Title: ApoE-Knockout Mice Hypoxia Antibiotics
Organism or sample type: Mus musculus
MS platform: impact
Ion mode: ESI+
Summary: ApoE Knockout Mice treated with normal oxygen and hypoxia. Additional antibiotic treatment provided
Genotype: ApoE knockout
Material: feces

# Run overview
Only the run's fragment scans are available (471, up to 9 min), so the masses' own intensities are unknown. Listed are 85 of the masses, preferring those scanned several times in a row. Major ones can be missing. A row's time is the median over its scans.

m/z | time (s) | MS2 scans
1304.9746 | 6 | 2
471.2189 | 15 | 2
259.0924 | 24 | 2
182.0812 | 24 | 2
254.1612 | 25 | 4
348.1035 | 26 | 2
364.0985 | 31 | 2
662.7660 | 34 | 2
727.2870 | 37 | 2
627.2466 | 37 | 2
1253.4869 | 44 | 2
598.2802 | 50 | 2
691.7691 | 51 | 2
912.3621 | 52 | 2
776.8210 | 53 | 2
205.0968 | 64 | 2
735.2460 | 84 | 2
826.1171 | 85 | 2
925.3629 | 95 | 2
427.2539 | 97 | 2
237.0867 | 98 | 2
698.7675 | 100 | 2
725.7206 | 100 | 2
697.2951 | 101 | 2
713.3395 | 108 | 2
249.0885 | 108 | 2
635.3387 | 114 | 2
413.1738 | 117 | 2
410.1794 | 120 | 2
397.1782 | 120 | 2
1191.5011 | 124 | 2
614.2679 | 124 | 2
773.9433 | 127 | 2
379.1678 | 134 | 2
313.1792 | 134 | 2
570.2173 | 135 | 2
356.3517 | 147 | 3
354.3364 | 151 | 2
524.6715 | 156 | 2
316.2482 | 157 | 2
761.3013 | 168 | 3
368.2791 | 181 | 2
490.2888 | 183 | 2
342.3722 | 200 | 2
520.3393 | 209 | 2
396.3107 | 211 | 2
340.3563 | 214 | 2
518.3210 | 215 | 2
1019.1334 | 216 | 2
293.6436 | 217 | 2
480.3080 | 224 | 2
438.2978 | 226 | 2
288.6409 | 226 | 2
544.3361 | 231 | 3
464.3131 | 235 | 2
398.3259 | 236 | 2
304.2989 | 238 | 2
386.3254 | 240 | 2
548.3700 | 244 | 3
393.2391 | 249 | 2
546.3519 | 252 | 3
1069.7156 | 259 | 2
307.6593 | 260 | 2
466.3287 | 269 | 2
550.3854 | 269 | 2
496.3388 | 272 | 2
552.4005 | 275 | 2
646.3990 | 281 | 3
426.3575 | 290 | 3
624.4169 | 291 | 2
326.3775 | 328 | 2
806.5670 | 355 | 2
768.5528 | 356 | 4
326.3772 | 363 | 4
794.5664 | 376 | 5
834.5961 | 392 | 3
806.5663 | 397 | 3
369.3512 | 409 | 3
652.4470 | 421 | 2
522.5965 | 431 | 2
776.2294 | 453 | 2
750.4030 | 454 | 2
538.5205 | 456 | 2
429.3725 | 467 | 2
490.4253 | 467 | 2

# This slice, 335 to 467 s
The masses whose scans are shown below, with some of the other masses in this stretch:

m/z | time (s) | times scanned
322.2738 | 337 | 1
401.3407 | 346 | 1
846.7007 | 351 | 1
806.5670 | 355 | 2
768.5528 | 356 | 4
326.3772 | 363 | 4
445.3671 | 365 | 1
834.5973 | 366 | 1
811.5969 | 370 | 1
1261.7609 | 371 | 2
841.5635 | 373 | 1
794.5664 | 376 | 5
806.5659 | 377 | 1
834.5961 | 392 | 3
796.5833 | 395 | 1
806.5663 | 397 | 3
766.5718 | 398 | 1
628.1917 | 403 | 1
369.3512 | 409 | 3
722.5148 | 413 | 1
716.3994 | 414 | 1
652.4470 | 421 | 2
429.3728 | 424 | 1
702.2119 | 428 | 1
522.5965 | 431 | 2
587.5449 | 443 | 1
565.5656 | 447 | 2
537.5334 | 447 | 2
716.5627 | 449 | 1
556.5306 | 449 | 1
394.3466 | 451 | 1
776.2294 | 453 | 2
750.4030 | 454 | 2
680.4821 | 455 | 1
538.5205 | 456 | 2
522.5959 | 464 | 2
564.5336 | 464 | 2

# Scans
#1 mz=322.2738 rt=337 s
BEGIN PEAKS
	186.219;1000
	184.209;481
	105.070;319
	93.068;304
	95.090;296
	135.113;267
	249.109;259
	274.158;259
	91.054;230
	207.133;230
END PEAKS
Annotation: Composition C20H36NO2+; not identified further. Some main peaks are unassigned, so the spectrum may be mixed.

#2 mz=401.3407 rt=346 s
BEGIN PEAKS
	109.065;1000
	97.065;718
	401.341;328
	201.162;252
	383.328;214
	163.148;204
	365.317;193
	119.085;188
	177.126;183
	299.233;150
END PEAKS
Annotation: Composition C27H45O2+; not identified further. (p = 0.97).
Peak formulas, by exact mass: 401.341 = precursor; 163.148 = C12H19+; 119.085 = C9H11+; 109.065 = C7H9O+; 97.065 = C6H9O+
Candidates for C27H44O2 [M+H]+, with the chance of each: CC(C)CCCC(C)C1(O)CCC2C3CCC4=CC(=O)CCC4(C)C3CCC21C, p=0.07; 7-alpha-hydroxy-4-cholesten-3-one, CC(C)CCCC(C)C1CCC2C3C(O)CC4=CC(=O)CCC4(C)C3CCC12C, p=0.05; CCC(CCC(C)(C)O)C1CCC2C3CCC4=CC(=O)CCC4(C)C3CCC12C, p=0.04; CC(C)CCC(O)C(C)C1CCC2C3CCC4=CC(=O)CCC4(C)C3CCC12C, p=0.04; CC(C)CC(O)CC(C)C1CCC2C3CCC4=CC(=O)CCC4(C)C3CCC12C, p=0.03; something else, p=0.77

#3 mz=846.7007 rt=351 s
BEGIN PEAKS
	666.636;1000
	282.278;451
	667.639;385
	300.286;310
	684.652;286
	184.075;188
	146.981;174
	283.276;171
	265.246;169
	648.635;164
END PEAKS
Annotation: C48H96NO10+; most likely C48H95NO10 as [M+H]+. No structure assigned. (p = 0.89).
Peak formulas, by exact mass: 684.652 = C42H86NO5+; 666.636 = C42H84NO4+; 282.278 = C18H36NO+; 184.075 = C12H10NO+

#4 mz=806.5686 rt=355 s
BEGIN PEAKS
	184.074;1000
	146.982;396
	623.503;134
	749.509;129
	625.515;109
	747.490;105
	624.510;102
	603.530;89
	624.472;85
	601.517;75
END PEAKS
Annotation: Composition C46H81NO8P+; not identified further.

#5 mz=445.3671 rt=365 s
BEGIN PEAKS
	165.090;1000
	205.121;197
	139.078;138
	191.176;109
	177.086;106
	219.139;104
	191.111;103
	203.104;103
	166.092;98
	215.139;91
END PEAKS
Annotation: Composition C29H49O3+; not identified further. (p = 0.91).
Peak formulas, by exact mass: 219.139 = C14H19O2+; 205.121 = C13H17O2+; 165.090 = C10H13O2+

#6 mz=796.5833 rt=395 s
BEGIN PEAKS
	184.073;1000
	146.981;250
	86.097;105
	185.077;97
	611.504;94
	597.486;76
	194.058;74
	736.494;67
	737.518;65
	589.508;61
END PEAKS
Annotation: Ion formula probably C45H83NO8P+.
Peak formulas, by exact mass: 611.504 = C40H67O4+; 184.073 = C5H15NO4P+; 86.097 = C5H12N+

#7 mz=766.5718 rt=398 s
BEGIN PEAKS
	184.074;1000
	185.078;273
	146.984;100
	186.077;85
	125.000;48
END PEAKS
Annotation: Composition C44H81NO7P+; not identified further. (p = 0.98). Likely class: Glycerophospholipids. A better scan would help confirm this.
Peak formulas, by exact mass: 184.074 = C5H15NO4P+; 146.984 = C4H4O4P+; 125.000 = C2H6O4P+

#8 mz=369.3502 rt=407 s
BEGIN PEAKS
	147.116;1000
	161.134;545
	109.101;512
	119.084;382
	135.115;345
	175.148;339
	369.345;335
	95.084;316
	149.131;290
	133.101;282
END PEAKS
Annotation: Composition C27H45+; not identified further. A better scan would help confirm this. (p = 0.96).
Peak formulas, by exact mass: 175.148 = C13H19+; 149.131 = C11H17+; 147.116 = C11H15+; 133.101 = C10H13+; 109.101 = C8H13+; 95.084 = C7H11+

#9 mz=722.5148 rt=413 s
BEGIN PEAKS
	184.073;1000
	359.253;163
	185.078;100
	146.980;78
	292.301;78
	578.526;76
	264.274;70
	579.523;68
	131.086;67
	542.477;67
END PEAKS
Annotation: A weak lead: PE O-36:6, C41H72NO7P, [M+H]+. A better scan would help confirm this. (p = 0.66).
Peak formulas, by exact mass: 184.073 = C5H15NO4P+; 131.086 = C10H11+

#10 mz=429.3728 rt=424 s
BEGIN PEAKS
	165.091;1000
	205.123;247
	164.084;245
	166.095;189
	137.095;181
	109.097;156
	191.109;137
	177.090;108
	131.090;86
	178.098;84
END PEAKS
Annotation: Composition C29H49O2+; not identified further. (p = 0.99).
Peak formulas, by exact mass: 205.123 = C13H17O2+; 177.090 = C11H13O2+; 165.091 = C10H13O2+; 137.095 = C9H13O+

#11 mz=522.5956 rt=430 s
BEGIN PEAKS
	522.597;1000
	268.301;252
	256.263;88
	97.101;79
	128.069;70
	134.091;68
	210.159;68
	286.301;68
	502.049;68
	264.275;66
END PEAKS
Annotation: Ion formula probably C36H76N+. A better scan would help confirm this.

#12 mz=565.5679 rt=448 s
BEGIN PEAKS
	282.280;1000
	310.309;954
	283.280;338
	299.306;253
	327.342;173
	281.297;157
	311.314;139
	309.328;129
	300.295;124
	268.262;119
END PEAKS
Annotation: Likely N-[2-(hexadecanoylamino)ethyl]octadecanamide, CCCCCCCCCCCCCCCCCC(=O)NCCNC(=O)CCCCCCCCCCCCCCC or a close isomer (C36H72N2O2, [M+H]+). A better scan would help confirm this. (p = 0.74).
Peak formulas, by exact mass: 310.309 = C20H40NO+; 299.306 = C18H39N2O+; 282.280 = C18H36NO+

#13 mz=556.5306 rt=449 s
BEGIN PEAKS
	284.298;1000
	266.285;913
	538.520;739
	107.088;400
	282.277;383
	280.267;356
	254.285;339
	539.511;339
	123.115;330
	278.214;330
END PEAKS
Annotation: Composition C34H70NO4+; not identified further.

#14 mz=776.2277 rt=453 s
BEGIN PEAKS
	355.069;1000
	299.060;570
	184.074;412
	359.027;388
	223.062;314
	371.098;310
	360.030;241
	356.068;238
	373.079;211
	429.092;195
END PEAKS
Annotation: Likely siloxane background ion. (p = 0.95)

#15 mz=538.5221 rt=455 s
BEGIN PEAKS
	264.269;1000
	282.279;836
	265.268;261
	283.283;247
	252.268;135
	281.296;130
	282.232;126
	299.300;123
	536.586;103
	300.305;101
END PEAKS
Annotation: A weak lead: Cer 34:1;O2, C34H67NO3, [M+H]+. (p = 0.65).
Peak formulas, by exact mass: 282.279 = C18H36NO+; 264.269 = C18H34N+; 252.268 = C17H34N+

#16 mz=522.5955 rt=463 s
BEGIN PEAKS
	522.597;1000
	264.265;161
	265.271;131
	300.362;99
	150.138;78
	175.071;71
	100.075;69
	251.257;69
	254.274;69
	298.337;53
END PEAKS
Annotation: Ion formula probably C36H76N+.

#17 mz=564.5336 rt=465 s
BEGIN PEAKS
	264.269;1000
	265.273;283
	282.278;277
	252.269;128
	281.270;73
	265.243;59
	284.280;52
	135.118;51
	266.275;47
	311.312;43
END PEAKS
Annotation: ceramide; Cer 18:1;O2/18:1; C36H69NO3; [M+H]+. Double-bond positions are not determined.
Peak formulas, by exact mass: 282.278 = C18H36NO+; 264.269 = C18H34N+

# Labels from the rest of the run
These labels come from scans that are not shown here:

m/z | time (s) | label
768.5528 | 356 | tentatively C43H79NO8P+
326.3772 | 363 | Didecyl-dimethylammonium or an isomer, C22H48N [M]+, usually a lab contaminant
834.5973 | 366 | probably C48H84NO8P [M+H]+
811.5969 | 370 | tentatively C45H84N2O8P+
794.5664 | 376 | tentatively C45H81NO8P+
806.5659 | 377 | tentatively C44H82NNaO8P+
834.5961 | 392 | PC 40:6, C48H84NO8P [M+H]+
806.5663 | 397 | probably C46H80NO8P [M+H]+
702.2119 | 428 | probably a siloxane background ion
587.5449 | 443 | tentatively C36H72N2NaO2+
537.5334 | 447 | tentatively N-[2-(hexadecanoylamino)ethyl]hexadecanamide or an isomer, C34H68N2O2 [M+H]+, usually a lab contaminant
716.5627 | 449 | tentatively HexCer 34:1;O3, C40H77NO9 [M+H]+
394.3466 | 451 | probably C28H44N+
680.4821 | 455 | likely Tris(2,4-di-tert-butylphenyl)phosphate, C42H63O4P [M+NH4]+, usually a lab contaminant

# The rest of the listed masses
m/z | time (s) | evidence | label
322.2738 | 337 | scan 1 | probably C20H36NO2+ (the spectrum may be mixed)
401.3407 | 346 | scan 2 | C27H45O2+
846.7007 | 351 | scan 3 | probably C48H95NO10 [M+H]+
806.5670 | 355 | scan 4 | probably C46H81NO8P+
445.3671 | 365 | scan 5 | C29H49O3+
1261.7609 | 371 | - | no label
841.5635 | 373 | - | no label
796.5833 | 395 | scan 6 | tentatively C45H83NO8P+
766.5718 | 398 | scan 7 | probably C44H81NO7P+
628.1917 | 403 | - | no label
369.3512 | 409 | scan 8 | probably C27H45+
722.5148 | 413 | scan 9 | tentatively PE O-36:6, C41H72NO7P [M+H]+
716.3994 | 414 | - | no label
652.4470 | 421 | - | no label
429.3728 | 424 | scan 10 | C29H49O2+
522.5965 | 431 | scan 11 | tentatively C36H76N+
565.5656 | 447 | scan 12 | likely N-[2-(hexadecanoylamino)ethyl]octadecanamide or an isomer, C36H72N2O2 [M+H]+, usually a lab contaminant
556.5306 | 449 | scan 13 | probably C34H70NO4+
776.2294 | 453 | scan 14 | probably a siloxane background ion
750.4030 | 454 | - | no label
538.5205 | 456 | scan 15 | tentatively Cer 34:1;O2, C34H67NO3 [M+H]+
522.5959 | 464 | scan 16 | tentatively C36H76N+
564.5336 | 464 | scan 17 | Cer 18:1;O2/18:1, C36H69NO3 [M+H]+